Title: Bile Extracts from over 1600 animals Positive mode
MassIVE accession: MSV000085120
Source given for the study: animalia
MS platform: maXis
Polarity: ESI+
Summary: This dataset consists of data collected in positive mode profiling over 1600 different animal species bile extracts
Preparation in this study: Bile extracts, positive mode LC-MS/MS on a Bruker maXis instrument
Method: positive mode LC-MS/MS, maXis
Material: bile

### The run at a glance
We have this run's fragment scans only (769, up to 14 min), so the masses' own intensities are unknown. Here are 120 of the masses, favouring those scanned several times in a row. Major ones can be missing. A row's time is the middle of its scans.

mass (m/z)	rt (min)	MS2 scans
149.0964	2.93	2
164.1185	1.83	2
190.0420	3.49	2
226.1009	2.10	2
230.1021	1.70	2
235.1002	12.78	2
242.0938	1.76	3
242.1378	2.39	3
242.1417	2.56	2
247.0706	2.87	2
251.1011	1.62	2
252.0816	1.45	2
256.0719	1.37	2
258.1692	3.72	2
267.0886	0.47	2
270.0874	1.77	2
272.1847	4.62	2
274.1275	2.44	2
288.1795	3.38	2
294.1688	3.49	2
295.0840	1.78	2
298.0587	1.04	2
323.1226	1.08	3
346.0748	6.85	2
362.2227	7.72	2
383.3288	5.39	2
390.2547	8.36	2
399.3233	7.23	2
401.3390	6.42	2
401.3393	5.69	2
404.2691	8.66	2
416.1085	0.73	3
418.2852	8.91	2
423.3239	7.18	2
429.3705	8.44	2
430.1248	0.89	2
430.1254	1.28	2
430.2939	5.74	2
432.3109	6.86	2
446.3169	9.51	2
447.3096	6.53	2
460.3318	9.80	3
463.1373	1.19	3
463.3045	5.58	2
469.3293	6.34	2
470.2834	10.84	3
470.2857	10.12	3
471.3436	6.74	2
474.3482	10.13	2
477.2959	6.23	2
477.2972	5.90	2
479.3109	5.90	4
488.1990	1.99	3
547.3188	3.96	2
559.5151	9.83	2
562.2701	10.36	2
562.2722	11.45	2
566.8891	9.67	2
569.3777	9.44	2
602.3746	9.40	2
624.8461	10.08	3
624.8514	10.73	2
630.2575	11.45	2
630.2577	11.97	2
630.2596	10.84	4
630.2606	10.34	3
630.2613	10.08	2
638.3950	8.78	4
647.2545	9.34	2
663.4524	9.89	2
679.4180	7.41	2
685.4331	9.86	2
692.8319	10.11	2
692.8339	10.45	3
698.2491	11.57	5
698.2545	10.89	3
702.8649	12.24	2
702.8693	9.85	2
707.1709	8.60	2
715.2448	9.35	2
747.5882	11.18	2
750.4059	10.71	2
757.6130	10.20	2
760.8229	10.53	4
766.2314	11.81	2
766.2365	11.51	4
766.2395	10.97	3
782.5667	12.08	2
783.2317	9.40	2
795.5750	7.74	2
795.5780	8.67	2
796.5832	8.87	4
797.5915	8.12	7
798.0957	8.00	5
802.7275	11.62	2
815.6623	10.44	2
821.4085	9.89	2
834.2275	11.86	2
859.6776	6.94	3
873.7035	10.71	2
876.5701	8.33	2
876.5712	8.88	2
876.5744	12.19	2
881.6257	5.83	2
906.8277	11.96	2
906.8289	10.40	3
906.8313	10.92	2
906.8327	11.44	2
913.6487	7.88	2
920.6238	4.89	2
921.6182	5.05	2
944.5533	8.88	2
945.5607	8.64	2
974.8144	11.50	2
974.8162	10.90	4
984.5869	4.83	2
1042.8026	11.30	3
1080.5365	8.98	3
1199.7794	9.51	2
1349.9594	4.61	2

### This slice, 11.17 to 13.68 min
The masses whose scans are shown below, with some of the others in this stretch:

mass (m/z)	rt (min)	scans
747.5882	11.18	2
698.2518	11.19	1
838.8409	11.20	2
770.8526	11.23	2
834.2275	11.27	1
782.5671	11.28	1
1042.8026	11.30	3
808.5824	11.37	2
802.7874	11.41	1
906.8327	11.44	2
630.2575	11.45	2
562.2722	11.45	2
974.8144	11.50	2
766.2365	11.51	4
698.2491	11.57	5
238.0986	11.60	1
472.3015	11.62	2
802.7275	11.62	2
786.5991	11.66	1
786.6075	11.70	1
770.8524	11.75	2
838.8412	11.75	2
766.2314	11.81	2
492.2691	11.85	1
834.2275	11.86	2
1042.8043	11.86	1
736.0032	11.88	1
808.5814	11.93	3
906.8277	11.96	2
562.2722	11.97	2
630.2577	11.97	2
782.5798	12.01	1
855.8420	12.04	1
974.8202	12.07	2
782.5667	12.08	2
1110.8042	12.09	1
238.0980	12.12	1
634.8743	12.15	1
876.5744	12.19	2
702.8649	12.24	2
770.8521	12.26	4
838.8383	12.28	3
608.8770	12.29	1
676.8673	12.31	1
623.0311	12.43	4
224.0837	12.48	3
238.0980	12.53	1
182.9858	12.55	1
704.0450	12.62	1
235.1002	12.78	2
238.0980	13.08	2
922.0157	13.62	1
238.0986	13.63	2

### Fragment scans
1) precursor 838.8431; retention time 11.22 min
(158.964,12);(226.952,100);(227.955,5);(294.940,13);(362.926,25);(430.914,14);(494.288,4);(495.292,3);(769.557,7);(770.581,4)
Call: Likely salt cluster ion.

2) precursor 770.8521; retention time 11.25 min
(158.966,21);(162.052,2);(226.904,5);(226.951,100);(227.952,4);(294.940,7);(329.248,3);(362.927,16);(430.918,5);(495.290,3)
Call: Likely salt cluster ion.

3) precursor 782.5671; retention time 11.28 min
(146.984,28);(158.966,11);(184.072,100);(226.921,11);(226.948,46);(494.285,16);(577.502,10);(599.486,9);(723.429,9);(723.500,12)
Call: Probably PC 36:4, C44H80NO8P, as [M+H]+.
Peak formulas, by exact mass: 146.984 C4H4O4P+; 184.072 C5H15NO4P+; 494.285 C23H45NO8P+; 723.500 C41H72O8P+

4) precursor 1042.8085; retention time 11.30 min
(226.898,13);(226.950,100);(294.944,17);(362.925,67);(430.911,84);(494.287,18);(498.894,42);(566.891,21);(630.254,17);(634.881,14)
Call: Probably not a sample metabolite as such: salt cluster ion, C15H13O28F3Na15+.

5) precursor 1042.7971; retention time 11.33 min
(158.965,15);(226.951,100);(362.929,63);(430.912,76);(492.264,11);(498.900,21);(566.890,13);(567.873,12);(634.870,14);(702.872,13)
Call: Likely salt cluster ion.

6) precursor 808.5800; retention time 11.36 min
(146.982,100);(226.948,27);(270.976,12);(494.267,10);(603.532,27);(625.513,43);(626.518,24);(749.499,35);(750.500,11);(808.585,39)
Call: A weak lead: PC 36:2, C44H84NO8P, [M+Na]+.
Peak formulas, by exact mass: 146.982 C2H5NaO4P+; 808.585 C44H84NNaO8P+ precursor

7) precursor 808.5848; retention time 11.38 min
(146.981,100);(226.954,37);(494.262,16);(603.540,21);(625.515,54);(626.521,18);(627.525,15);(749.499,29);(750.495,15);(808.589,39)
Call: Ion formula probably C46H83NO8P+. A better scan would help confirm this.

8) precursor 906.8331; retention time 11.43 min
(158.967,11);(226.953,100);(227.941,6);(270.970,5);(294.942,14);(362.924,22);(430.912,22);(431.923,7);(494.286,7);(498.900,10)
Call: Probably not a sample metabolite as such: salt cluster ion, C13H13O26Na14+. A better scan would help confirm this.

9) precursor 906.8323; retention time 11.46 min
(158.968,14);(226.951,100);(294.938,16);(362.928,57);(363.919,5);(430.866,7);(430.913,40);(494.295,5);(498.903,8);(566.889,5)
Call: Probably not a sample metabolite as such: salt cluster ion, C13H13O26Na14+. A better scan would help confirm this.

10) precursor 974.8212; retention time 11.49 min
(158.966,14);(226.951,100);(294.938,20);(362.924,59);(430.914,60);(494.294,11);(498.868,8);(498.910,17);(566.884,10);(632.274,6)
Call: Ion formula probably C63H108NO6+. A better scan would help confirm this. Much of the strong signal is not assigned to this ion.

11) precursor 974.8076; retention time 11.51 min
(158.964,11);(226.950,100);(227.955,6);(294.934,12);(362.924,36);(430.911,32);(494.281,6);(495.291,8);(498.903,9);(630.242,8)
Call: Ion formula probably C63H108NO6+. A better scan would help confirm this. Much of the strong signal is not assigned to this ion.

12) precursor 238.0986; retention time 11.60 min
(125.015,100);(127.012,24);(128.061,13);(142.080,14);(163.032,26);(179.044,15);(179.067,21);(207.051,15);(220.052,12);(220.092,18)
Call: Ion formula C13H17ClNO+; adduct and structure open.
Peak formulas, by exact mass: 125.015 C7H6Cl+; 163.032 C10H8Cl+

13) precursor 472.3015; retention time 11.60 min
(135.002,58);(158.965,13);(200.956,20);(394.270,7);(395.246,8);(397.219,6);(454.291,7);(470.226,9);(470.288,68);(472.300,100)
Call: Ion formula probably C26H43NNaO5+. A better scan would help confirm this.

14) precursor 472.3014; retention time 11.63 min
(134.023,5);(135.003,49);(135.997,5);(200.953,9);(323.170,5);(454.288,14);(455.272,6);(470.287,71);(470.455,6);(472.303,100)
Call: Ion formula C26H43NNaO5+; adduct and structure open. A better scan would help confirm this.

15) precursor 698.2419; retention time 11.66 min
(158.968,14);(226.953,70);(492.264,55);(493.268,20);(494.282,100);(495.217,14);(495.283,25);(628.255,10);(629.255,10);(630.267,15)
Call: Formula candidates: C26H45NNaO19+ 0.16.

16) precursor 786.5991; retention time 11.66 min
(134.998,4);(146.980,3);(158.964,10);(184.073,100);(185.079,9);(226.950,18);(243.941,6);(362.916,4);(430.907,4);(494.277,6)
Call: Ion formula probably C44H85NO8P+. Class: Glycerophospholipids.
Peak formulas, by exact mass: 184.073 C5H15NO4P+

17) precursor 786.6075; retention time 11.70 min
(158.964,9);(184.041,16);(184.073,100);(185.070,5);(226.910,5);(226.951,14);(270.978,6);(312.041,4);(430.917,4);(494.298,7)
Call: Ion formula probably C44H85NO8P+. A better scan would help confirm this.
Peak formulas, by exact mass: 184.041 C11H6NO2+; 184.073 C5H15NO4P+

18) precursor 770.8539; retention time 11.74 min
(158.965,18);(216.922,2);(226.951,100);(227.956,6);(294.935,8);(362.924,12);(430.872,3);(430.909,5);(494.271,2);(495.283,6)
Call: Likely salt cluster ion.

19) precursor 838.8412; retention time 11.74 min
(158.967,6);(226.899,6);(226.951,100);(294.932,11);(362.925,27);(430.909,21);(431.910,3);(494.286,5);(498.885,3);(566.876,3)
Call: Likely salt cluster ion.

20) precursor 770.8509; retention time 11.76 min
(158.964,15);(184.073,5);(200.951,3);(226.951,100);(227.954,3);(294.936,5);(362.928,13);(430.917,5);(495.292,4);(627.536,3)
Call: Likely salt cluster ion.

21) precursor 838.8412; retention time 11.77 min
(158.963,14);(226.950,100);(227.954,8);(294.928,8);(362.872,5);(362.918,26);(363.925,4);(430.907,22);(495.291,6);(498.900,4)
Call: Likely salt cluster ion. A better scan would help confirm this.

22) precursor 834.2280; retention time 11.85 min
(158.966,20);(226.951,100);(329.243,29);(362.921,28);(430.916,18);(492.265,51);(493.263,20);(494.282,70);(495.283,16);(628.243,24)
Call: Likely siloxane background ion. A better scan would help confirm this.

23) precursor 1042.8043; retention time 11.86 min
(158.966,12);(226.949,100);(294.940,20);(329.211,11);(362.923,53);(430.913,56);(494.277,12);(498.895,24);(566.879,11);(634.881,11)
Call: Likely salt cluster ion. A better scan would help confirm this.

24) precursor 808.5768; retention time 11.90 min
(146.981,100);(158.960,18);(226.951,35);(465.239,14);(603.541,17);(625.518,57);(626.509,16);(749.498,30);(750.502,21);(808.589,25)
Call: A weak lead: PC 36:2, C44H84NO8P, [M+Na]+.
Peak formulas, by exact mass: 146.981 C2H5NaO4P+; 465.239 C23H39NaO6P+; 750.502 C40H74NNaO8P+; 808.589 C44H84NNaO8P+ precursor

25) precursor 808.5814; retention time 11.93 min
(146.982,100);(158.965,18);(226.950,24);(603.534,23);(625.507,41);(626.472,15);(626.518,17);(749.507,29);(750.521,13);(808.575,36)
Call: Ion formula probably C44H84NNaO8P+.
Peak formulas, by exact mass: 146.982 C2H5NaO4P+; 749.507 C41H75NaO8P+; 808.575 C44H84NNaO8P+ precursor

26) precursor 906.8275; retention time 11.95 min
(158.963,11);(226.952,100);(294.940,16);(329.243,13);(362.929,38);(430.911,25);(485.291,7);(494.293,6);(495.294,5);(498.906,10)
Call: Likely salt cluster ion.

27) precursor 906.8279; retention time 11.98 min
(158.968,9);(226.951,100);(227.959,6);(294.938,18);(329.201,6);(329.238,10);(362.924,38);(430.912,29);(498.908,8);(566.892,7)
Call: Likely salt cluster ion.

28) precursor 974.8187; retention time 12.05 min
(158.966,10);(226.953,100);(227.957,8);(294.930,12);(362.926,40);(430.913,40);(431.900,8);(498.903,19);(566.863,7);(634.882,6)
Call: Ion formula probably C63H108NO6+. A better scan would help confirm this. Much of the strong signal is not assigned to this ion.

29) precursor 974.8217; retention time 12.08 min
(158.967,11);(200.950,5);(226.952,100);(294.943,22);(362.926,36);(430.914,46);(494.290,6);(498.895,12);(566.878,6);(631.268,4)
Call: Ion formula probably C63H108NO6+. A better scan would help confirm this. Much of the strong signal is not assigned to this ion.

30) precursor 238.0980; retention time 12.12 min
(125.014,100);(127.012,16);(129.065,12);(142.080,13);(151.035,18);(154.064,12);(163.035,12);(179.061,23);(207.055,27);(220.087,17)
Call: [M+H]+ of C13H16ClNO; best candidate, uncertain: Ketamine, CNC1(c2ccccc2Cl)CCCCC1=O.
Structure candidates for C13H16ClNO [M+H]+, most likely first: 0.56 Ketamine, CNC1(c2ccccc2Cl)CCCCC1=O; 0.44 not listed
Peak formulas, by exact mass: 125.014 C7H6Cl+; 179.061 C11H12Cl+; 220.087 C13H15ClN+

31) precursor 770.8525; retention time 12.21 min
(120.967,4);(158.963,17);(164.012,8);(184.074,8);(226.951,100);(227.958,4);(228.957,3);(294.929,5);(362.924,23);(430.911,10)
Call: Likely salt cluster ion. A better scan would help confirm this.

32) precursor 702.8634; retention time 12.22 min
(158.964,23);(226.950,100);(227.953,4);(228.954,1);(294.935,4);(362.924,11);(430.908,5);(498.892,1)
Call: Likely salt cluster ion. A better scan would help confirm this.

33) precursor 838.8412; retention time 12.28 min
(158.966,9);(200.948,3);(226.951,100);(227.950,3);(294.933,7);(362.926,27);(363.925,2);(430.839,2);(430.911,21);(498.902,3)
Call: Likely salt cluster ion.

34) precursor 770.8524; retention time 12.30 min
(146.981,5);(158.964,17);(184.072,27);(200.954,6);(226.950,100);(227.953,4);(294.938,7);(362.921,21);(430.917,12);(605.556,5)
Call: Likely salt cluster ion.

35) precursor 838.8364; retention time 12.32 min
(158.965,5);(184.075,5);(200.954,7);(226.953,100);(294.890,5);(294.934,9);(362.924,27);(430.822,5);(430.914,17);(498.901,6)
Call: Likely salt cluster ion.

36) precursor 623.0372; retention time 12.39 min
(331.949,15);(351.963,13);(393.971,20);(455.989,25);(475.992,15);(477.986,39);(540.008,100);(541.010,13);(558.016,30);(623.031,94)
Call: Likely inorganic or metal-containing ion. A better scan would help confirm this.

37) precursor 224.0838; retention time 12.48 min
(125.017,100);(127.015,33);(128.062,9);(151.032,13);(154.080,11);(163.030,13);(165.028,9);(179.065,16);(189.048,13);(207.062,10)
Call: Ion formula C12H15ClNO+; adduct and structure open. A better scan would help confirm this.
Peak formulas, by exact mass: 125.017 C7H6Cl+; 151.032 C9H8Cl+; 163.030 C10H8Cl+; 189.048 C12H10Cl+

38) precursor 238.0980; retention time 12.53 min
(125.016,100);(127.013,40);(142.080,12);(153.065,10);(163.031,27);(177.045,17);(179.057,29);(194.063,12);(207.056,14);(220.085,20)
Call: Ion formula C13H17ClNO+; adduct and structure open.
Peak formulas, by exact mass: 125.016 C7H6Cl+; 163.031 C10H8Cl+; 177.045 C11H10Cl+; 207.056 C12H12ClO+

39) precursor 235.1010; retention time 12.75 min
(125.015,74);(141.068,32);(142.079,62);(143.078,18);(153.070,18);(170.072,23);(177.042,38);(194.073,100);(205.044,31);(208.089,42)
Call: Ion formula probably C13H16ClN2+. A better scan would help confirm this.
Peak formulas, by exact mass: 125.015 C7H6Cl+; 170.072 C9H13ClN+; 194.073 C11H13ClN+; 208.089 C12H15ClN+

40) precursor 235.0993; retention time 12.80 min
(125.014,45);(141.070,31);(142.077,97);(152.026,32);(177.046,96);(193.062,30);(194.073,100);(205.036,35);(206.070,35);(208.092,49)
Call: Ion formula probably C13H16ClN2+.
Peak formulas, by exact mass: 125.014 C7H6Cl+; 141.070 C11H9+; 152.026 C8H7ClN+; 177.046 C11H10Cl+; 194.073 C11H13ClN+

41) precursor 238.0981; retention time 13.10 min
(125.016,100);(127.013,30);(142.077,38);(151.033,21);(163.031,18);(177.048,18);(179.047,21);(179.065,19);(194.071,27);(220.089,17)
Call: Formula candidates: C13H17ClNO+ 0.33. Losses from the precursor: H2O to 220.089.

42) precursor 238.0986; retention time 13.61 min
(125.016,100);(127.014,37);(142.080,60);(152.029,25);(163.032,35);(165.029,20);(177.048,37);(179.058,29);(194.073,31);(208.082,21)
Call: [M+H]+ of C13H16ClNO; best candidate, uncertain: Ketamine, CNC1(c2ccccc2Cl)CCCCC1=O. Much of the strong signal is not assigned to this ion.

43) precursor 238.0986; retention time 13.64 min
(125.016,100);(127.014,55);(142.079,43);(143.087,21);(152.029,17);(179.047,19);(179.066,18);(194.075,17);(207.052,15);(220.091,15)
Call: [M+H]+ of C13H16ClNO; best candidate, uncertain: Ketamine, CNC1(c2ccccc2Cl)CCCCC1=O. Class: Benzene and substituted derivatives.
Structure candidates for C13H16ClNO [M+H]+, most likely first: 0.56 Ketamine, CNC1(c2ccccc2Cl)CCCCC1=O; 0.44 not listed
Peak formulas, by exact mass: 125.016 C7H6Cl+; 143.087 C11H11+; 194.075 C11H13ClN+; 220.091 C13H15ClN+

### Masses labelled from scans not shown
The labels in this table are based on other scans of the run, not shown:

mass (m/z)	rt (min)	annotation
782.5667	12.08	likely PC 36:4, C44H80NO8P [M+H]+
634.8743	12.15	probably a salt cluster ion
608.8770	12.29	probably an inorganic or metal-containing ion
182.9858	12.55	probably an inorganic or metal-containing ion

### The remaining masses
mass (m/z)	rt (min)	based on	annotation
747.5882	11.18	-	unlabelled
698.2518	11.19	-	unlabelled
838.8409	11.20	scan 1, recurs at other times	probably a salt cluster ion (perhaps background, or a peak's tail)
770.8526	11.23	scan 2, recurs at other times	probably a salt cluster ion (perhaps background, or a peak's tail)
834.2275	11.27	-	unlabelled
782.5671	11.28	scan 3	likely PC 36:4, C44H80NO8P [M+H]+
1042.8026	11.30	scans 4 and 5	probably a salt cluster ion
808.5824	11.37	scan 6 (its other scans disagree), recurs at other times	tentatively PC 36:2, C44H84NO8P [M+Na]+ (perhaps background, or a peak's tail)
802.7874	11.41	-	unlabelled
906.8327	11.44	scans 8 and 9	probably a salt cluster ion
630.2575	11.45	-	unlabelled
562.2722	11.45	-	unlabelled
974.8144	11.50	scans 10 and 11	tentatively C63H108NO6+ (the spectrum may be mixed)
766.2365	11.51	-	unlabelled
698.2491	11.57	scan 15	unlabelled
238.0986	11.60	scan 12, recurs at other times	C13H17ClNO+ (perhaps background, or a peak's tail)
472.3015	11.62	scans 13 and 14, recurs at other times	tentatively C26H43NNaO5+ (perhaps background, or a peak's tail)
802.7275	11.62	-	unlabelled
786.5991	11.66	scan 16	tentatively C44H85NO8P+
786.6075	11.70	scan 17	tentatively C44H85NO8P+
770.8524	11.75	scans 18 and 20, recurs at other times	probably a salt cluster ion (perhaps background, or a peak's tail)
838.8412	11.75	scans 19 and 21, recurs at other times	probably a salt cluster ion (perhaps background, or a peak's tail)
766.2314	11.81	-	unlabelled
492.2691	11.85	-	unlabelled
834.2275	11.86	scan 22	probably a siloxane background ion
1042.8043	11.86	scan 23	probably a salt cluster ion
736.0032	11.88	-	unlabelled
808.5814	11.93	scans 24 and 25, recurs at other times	tentatively PC 36:2, C44H84NO8P [M+Na]+ (perhaps background, or a peak's tail)
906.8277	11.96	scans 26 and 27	probably a salt cluster ion
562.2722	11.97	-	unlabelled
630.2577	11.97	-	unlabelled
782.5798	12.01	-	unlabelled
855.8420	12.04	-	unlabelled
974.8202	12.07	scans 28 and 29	tentatively C63H108NO6+ (the spectrum may be mixed)
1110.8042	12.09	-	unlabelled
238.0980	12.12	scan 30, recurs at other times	tentatively Ketamine, C13H16ClNO [M+H]+ (perhaps background, or a peak's tail)
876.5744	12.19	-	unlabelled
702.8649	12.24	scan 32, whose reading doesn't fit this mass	unlabelled
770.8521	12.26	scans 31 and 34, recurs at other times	probably a salt cluster ion (perhaps background, or a peak's tail)
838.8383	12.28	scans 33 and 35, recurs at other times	probably a salt cluster ion (perhaps background, or a peak's tail)
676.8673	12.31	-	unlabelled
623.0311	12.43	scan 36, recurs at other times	probably an inorganic or metal-containing ion (perhaps background, or a peak's tail)
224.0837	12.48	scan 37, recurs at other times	probably C12H15ClNO+ (perhaps background, or a peak's tail)
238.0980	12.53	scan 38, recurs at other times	C13H17ClNO+ (perhaps background, or a peak's tail)
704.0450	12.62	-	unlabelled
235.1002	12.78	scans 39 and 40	tentatively C13H16ClN2+
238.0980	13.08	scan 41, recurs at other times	unlabelled (perhaps background, or a peak's tail)
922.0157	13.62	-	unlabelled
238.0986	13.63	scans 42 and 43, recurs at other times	tentatively Ketamine, C13H16ClNO [M+H]+ (the spectrum may be mixed) (perhaps background, or a peak's tail)